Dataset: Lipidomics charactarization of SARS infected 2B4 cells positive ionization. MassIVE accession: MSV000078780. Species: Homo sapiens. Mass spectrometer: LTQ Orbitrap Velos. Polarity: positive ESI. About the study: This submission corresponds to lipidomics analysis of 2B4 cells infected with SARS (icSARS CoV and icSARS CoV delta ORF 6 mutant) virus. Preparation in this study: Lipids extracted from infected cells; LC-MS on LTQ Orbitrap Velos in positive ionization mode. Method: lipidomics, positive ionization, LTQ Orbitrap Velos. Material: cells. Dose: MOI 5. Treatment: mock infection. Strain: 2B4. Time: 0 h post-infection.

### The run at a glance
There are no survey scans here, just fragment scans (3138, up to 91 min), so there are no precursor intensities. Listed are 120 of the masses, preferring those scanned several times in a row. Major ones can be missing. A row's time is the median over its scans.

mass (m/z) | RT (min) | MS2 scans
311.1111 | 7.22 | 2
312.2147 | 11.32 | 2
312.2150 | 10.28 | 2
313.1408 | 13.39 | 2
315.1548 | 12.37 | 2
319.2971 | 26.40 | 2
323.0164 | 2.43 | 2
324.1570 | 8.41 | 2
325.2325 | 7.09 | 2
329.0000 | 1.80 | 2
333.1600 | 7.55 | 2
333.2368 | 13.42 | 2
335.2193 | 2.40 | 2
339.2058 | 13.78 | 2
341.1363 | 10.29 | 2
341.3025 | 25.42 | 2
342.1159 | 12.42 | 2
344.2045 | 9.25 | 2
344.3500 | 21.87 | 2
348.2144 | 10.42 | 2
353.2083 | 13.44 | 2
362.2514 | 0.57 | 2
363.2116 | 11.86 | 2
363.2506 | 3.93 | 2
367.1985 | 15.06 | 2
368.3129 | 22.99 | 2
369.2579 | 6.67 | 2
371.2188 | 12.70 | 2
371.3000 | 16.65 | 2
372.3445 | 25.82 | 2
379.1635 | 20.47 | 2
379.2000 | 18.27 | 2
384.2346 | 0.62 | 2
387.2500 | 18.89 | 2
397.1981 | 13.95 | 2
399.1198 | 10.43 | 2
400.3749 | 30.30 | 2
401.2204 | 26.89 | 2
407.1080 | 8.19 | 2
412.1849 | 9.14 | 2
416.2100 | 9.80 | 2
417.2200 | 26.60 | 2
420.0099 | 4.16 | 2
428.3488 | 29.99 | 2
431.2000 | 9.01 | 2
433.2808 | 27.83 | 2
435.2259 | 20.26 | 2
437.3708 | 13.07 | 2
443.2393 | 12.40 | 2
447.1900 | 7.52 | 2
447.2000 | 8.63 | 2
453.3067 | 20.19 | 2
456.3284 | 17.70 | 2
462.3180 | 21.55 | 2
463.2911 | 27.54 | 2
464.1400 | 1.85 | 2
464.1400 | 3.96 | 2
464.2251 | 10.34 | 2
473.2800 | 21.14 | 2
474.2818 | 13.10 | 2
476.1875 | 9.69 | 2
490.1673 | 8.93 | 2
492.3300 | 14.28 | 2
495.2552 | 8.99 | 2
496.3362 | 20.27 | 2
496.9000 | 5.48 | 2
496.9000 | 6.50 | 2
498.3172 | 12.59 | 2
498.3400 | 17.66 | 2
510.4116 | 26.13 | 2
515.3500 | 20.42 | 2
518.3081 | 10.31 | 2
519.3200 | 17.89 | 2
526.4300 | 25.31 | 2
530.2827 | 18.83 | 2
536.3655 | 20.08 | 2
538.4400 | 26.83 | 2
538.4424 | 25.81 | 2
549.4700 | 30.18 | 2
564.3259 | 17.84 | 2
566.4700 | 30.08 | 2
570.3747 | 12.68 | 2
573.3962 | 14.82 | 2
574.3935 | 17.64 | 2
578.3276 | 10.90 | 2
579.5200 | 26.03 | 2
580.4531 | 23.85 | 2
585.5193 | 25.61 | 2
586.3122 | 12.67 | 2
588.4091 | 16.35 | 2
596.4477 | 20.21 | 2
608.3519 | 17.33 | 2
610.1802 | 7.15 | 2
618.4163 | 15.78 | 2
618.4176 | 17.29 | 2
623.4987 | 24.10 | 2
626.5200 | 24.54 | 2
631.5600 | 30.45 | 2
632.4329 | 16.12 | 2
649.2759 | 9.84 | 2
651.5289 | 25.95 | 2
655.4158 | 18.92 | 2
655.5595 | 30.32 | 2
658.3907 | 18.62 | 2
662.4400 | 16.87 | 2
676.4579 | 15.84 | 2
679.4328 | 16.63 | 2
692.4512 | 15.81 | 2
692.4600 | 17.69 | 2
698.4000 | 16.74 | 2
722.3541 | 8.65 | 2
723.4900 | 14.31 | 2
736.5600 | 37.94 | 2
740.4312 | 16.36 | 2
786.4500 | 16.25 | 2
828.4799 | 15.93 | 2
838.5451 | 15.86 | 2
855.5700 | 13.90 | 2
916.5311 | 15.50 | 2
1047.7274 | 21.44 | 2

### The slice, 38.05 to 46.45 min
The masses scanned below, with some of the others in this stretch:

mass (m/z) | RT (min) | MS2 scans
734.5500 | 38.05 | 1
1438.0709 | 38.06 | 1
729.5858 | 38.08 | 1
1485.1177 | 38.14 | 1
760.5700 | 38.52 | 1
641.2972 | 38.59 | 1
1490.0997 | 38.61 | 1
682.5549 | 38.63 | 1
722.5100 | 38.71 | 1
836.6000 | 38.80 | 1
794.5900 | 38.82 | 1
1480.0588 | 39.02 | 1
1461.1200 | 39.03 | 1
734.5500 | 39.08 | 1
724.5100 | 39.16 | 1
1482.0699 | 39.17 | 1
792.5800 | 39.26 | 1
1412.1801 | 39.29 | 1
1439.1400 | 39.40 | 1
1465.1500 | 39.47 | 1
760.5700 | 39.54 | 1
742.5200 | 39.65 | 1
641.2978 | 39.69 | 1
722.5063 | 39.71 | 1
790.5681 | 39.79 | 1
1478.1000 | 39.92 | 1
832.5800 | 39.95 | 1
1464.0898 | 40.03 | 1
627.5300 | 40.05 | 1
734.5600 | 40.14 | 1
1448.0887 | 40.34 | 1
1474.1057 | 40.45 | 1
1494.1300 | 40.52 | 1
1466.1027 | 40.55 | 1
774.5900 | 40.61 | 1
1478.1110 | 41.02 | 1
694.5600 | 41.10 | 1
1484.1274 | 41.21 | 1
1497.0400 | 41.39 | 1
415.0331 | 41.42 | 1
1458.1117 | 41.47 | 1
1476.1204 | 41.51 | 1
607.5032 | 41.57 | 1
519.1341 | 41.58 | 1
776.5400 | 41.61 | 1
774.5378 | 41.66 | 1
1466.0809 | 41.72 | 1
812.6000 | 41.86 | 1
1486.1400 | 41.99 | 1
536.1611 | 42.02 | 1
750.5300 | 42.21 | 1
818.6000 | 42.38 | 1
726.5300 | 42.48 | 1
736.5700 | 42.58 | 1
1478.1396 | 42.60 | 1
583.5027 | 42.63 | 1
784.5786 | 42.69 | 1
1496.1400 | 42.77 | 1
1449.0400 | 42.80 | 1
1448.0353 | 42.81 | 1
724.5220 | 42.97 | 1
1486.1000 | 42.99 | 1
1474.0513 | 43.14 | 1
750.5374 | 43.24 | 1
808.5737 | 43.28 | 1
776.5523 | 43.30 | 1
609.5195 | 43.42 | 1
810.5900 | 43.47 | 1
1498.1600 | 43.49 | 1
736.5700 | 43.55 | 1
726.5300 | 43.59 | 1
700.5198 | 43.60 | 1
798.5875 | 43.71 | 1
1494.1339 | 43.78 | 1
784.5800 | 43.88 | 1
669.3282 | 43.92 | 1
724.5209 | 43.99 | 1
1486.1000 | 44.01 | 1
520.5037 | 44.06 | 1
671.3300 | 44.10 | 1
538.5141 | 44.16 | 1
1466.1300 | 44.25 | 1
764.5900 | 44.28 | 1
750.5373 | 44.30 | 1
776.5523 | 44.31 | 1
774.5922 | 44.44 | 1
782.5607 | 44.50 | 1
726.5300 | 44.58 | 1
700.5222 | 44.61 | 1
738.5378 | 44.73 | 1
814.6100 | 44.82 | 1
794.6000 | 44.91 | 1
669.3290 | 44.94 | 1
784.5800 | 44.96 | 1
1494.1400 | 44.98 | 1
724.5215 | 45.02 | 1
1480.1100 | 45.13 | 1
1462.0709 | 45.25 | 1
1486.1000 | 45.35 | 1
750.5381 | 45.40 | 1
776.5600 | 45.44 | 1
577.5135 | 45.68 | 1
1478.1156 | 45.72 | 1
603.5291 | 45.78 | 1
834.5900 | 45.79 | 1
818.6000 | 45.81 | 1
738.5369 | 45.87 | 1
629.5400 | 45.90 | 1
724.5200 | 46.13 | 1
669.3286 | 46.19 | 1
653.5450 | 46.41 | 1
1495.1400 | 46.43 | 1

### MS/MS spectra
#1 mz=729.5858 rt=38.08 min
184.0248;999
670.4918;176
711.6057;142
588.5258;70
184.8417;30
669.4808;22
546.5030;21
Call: Best ion formula, uncertain: C41H82N2O6P+. A better scan would help confirm this.

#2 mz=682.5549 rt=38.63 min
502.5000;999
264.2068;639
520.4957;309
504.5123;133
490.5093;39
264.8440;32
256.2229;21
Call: Likely inorganic or metal-containing ion. A better scan would help confirm this. Confidence 0.78.

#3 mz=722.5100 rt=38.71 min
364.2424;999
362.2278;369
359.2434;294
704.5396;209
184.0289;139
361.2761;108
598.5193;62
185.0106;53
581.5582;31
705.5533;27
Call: Best ion formula, uncertain: C41H73NO7P+. A better scan would help confirm this.

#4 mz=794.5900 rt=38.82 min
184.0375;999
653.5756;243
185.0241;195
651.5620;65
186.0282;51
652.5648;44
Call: Best ion formula, uncertain: C46H83NO7P+.

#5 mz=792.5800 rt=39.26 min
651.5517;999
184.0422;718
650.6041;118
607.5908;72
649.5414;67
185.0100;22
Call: Best ion formula, uncertain: C46H83NO7P+. A better scan would help confirm this.

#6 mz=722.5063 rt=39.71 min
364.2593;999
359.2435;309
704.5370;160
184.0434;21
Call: Best ion formula, uncertain: C41H73NO7P+. Confidence 0.52.
Annotated peaks:
359.2435 C22H33NO3+•

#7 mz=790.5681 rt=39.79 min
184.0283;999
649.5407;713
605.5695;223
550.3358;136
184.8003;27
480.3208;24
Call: Best ion formula, uncertain: C46H81NO7P+. Confidence 0.84. Class: Glycerophospholipids. A better scan would help confirm this.
Annotated peaks:
550.3358 C31H51O6P+•

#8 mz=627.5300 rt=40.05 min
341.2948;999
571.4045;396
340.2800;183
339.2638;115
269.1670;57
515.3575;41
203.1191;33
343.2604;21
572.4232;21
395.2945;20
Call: Best ion formula, uncertain: C41H71O4+. A better scan would help confirm this. Some main peaks are unassigned, so the spectrum may be mixed.

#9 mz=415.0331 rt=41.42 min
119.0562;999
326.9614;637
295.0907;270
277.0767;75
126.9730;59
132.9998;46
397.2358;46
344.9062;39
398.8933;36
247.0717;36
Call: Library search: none. Candidate ion formulas, none certain: C16H16ClN2O7S+ 0.16.

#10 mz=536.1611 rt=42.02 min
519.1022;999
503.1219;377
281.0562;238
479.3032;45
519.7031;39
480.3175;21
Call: Likely siloxane background ion. A better scan would help confirm this. Confidence 0.93.

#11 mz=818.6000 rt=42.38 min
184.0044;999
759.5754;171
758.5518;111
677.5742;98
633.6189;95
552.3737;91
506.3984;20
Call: Best ion formula, uncertain: C48H85NO7P+. A better scan would help confirm this.

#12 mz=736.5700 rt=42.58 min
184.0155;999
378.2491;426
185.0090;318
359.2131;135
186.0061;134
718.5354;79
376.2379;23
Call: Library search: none. Candidate ion formulas, none certain: C40H84NO6P2+ 0.17.

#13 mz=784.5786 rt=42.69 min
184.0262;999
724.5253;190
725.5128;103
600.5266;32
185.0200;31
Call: Best ion formula, uncertain: C44H83NO8P+. Confidence 0.72.
Annotated peaks:
184.0262 C8H9O3P+•
724.5253 C41H75NO7P+ loss of C3H8O

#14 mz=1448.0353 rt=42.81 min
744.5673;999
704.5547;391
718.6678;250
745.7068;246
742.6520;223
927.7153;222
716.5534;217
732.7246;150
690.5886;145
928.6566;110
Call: Best ion formula, uncertain: C82H149N2O14P2+. This ion alone may not settle the call. Some main peaks are unassigned, so the spectrum may be mixed.

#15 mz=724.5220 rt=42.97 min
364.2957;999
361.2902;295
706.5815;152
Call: Likely the lipid PE 36:3 (C41H76NO8P, [M+H-H2O]+). A better scan would help confirm this. Confidence 0.75.

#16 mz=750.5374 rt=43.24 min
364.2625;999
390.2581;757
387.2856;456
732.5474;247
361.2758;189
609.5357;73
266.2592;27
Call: Best ion formula, uncertain: C43H77NO7P+. Confidence 0.78. Class: Glycerophospholipids.
Annotated peaks:
361.2758 C26H35N+•
364.2625 C25H34NO+
387.2856 C25H39O3+

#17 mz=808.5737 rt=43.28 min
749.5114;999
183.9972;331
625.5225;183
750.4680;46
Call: Best ion formula, uncertain: C44H84NNaO8P+. A better scan would help confirm this.

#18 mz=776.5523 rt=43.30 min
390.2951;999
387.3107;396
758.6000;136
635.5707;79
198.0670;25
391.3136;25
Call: Best ion formula, uncertain: C45H79NO7P+. A better scan would help confirm this.

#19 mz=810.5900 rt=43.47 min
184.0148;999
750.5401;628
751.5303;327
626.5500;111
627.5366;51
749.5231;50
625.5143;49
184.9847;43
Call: C46H85NO8P+; most likely C46H84NO8P as [M+H]+. No structure assigned. A better scan would help confirm this. Confidence 0.73.
Annotated peaks:
184.0148 C7H7NO3P+
750.5401 C43H77NO7P+ loss of C3H8O

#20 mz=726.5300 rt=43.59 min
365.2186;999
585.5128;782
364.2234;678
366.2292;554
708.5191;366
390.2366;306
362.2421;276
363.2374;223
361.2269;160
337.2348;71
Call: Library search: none. No confident formula. Precursor loses H2O to 708.5191, C2H8NO4P to 585.5128.

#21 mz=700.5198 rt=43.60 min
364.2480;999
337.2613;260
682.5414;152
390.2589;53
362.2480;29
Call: Best ion formula, uncertain: C39H75NO7P+. A better scan would help confirm this.

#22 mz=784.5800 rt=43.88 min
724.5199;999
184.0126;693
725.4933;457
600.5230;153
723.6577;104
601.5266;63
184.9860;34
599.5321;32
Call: A weak lead: PC 36:3, C44H82NO8P, [M+H]+. Confidence 0.69.
Annotated peaks:
724.5199 C41H75NO7P+ loss of C3H8O

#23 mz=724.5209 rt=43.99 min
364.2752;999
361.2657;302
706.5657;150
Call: The ion is C41H75NO7P+. Confidence 0.93. Class: Glycerophospholipids. A better scan would help confirm this.

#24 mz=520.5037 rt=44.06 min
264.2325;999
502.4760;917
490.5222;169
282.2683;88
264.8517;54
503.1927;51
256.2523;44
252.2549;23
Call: Best ion formula, uncertain: C34H66NO2+. A better scan would help confirm this.

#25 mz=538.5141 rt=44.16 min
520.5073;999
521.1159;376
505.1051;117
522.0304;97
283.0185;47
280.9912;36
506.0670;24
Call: Best ion formula, uncertain: C34H68NO3+. Confidence 0.73.
Annotated peaks:
520.5073 C34H66NO2+ loss of H2O

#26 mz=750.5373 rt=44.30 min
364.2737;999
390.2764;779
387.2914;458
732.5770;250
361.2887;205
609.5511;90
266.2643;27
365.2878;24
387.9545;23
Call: Best ion formula, uncertain: C43H77NO7P+. Confidence 0.79.
Annotated peaks:
387.2914 C28H37N+•
390.2764 C27H36NO+

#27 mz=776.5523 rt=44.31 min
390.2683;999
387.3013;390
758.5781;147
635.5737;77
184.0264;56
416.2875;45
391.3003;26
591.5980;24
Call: The ion is C45H79NO7P+. A better scan would help confirm this.

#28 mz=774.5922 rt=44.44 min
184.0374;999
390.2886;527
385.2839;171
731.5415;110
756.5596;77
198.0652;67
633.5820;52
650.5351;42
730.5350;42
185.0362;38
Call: Best ion formula, uncertain: C43H85NO8P+. A better scan would help confirm this. Confidence 0.68.
Annotated peaks:
184.0374 C11H6NO2+
385.2839 C22H42O3P+
730.5350 C40H77NO8P+ loss of C3H8

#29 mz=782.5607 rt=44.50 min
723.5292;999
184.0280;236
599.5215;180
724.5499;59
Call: A weak lead: PC O-34:2;O, C42H82NO8P, [M+Na]+. A better scan would help confirm this. Confidence 0.67.
Annotated peaks:
723.5292 C42H76O7P+

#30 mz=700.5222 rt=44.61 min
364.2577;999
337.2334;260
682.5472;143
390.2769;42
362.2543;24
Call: Best ion formula, uncertain: C39H75NO7P+. Confidence 0.84.
Annotated peaks:
337.2334 C20H33O4+
364.2577 C18H39NO4P+

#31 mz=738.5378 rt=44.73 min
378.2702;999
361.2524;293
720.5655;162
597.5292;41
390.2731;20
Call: Best ion formula, uncertain: C42H77NO7P+. A better scan would help confirm this.

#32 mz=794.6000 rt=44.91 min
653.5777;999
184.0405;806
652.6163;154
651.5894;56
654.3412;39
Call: Best ion formula, uncertain: C46H85NO7P+. A better scan would help confirm this.

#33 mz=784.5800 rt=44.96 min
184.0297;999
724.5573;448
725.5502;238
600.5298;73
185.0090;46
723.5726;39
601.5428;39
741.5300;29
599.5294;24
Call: Best ion formula, uncertain: C44H83NO8P+. Confidence 0.60.
Annotated peaks:
600.5298 C39H70NO3+
724.5573 C42H79NO6P+ loss of C2H4O2

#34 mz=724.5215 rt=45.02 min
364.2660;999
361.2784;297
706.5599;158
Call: Best ion formula, uncertain: C41H75NO7P+.

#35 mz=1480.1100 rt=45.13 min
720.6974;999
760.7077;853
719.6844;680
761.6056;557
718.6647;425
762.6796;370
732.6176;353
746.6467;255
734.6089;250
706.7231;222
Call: Best ion formula, uncertain: C82H161O17P2+. Some main peaks are unassigned, so the spectrum may be mixed.

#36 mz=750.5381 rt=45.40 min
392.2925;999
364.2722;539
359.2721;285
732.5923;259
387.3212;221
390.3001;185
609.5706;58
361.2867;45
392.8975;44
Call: Best ion formula, uncertain: C43H77NO7P+. Confidence 0.65.
Annotated peaks:
359.2721 C27H35+
361.2867 C27H37+
387.3212 C26H43O2+
392.2925 C27H38NO+

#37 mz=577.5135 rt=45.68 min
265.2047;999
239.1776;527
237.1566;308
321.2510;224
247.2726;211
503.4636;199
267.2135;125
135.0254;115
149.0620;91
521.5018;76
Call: Best ion formula, uncertain: C37H69O4+. A better scan would help confirm this.

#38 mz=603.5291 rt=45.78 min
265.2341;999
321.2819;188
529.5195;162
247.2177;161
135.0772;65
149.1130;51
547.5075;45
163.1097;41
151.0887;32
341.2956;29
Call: The ion is C39H71O4+. A better scan would help confirm this.

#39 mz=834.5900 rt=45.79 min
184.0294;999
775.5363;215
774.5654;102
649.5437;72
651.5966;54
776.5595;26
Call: Best ion formula, uncertain: C46H86NNaO8P+. This ion alone may not settle the call. Confidence 0.50.

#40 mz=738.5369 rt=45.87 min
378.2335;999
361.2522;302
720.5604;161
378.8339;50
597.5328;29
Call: Best ion formula, uncertain: C42H77NO7P+. Confidence 0.89. Class: Glycerophospholipids. A better scan would help confirm this.

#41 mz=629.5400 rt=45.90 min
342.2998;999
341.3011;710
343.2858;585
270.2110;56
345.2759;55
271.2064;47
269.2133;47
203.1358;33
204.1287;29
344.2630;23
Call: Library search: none. Candidate ion formulas, none certain: C36H73N2O6+ 0.10.

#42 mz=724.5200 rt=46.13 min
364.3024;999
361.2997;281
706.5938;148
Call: Best ion formula, uncertain: C41H75NO7P+. A better scan would help confirm this.

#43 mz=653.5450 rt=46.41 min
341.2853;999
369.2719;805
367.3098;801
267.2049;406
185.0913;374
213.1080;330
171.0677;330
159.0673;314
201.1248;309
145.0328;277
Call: The ion is C43H73O4+. A better scan would help confirm this. Some main peaks are unassigned, so the spectrum may be mixed.

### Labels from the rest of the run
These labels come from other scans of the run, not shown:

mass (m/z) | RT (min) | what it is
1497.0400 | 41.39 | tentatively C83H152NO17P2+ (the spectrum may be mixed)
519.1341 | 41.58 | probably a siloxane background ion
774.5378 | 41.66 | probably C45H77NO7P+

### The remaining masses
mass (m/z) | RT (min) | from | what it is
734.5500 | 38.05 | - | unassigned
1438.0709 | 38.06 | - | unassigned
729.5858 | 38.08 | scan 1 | tentatively C41H82N2O6P+
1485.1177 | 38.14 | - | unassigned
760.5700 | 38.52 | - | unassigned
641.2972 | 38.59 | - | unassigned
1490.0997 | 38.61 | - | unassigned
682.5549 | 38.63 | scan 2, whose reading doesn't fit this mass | unassigned
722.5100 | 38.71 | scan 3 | tentatively C41H73NO7P+
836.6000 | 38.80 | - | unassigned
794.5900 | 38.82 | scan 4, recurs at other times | perhaps an isotope peak of C46H83NO7P+ (perhaps background, or a peak's tail)
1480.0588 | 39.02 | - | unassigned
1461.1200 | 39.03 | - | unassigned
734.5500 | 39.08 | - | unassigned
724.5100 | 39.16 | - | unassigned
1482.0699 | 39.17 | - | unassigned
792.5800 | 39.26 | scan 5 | tentatively C46H83NO7P+
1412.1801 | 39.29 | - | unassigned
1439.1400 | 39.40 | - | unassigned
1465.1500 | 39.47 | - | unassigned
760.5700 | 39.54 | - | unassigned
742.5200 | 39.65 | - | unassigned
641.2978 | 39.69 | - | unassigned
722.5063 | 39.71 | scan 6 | tentatively C41H73NO7P+
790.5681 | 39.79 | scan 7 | tentatively C46H81NO7P+
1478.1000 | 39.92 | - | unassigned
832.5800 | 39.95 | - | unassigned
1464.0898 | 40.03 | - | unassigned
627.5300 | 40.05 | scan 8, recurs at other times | tentatively C41H71O4+ (the spectrum may be mixed) (perhaps background, or a peak's tail)
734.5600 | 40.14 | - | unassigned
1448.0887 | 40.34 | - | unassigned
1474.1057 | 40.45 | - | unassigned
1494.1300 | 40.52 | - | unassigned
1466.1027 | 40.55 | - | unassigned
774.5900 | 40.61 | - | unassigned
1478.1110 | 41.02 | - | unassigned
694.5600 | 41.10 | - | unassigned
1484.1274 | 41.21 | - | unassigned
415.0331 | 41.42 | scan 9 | unassigned
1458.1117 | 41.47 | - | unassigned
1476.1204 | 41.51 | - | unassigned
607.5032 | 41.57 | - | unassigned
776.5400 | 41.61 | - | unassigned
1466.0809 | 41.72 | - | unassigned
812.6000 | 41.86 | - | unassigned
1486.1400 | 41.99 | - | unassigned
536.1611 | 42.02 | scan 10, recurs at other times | probably a siloxane background ion (perhaps background, or a peak's tail)
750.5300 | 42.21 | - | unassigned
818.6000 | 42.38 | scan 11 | tentatively C48H85NO7P+
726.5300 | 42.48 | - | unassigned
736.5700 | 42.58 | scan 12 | unassigned
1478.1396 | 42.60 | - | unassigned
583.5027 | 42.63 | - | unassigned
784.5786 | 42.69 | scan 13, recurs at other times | tentatively C44H83NO8P+ (perhaps background, or a peak's tail)
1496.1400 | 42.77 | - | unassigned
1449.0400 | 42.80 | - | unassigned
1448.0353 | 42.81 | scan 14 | tentatively C82H149N2O14P2+ (the spectrum may be mixed)
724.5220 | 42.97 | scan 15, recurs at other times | likely PE 36:3, C41H76NO8P [M+H-H2O]+ (perhaps background, or a peak's tail)
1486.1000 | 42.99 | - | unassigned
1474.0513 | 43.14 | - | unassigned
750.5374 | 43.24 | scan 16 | tentatively C43H77NO7P+
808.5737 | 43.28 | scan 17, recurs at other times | tentatively C44H84NNaO8P+ (perhaps background, or a peak's tail)
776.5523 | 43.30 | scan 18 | tentatively C45H79NO7P+
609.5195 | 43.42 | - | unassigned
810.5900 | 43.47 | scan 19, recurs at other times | probably C46H84NO8P [M+H]+ (perhaps background, or a peak's tail)
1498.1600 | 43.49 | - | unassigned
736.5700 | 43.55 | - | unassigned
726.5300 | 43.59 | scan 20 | unassigned
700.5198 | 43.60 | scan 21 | tentatively C39H75NO7P+
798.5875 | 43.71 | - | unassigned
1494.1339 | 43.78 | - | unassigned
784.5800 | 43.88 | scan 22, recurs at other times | tentatively PC 36:3, C44H82NO8P [M+H]+ (perhaps background, or a peak's tail)
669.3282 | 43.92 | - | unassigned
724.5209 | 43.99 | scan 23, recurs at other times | probably C41H75NO7P+ (perhaps background, or a peak's tail)
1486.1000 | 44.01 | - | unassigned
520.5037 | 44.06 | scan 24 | tentatively C34H66NO2+
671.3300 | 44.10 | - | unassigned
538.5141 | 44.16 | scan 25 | tentatively C34H68NO3+
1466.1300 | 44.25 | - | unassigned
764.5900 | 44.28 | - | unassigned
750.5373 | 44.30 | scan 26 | tentatively C43H77NO7P+
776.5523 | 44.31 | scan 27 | probably C45H79NO7P+
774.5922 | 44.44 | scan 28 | tentatively C43H85NO8P+
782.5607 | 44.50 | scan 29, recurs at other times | tentatively PC O-34:2;O, C42H82NO8P [M+Na]+ (perhaps background, or a peak's tail)
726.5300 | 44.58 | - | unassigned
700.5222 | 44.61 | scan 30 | tentatively C39H75NO7P+
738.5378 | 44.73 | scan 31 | tentatively C42H77NO7P+
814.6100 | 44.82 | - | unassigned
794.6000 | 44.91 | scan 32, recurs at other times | tentatively C46H85NO7P+ (perhaps background, or a peak's tail)
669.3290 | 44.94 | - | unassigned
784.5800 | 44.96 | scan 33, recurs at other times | tentatively C44H83NO8P+ (perhaps background, or a peak's tail)
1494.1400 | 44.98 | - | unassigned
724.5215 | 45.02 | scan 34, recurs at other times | tentatively C41H75NO7P+ (perhaps background, or a peak's tail)
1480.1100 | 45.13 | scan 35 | tentatively C82H161O17P2+ (the spectrum may be mixed)
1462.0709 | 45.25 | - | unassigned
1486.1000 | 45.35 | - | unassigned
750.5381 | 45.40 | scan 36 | tentatively C43H77NO7P+
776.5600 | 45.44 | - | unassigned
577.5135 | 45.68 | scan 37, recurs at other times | tentatively C37H69O4+ (perhaps background, or a peak's tail)
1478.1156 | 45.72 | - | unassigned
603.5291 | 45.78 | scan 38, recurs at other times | probably C39H71O4+ (perhaps background, or a peak's tail)
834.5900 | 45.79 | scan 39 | tentatively C46H86NNaO8P+
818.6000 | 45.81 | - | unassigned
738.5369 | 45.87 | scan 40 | tentatively C42H77NO7P+
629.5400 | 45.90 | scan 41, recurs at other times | unassigned (perhaps background, or a peak's tail)
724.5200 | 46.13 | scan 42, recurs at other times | tentatively C41H75NO7P+ (perhaps background, or a peak's tail)
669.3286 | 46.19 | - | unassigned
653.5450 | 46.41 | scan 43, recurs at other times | probably C43H73O4+ (the spectrum may be mixed) (perhaps background, or a peak's tail)
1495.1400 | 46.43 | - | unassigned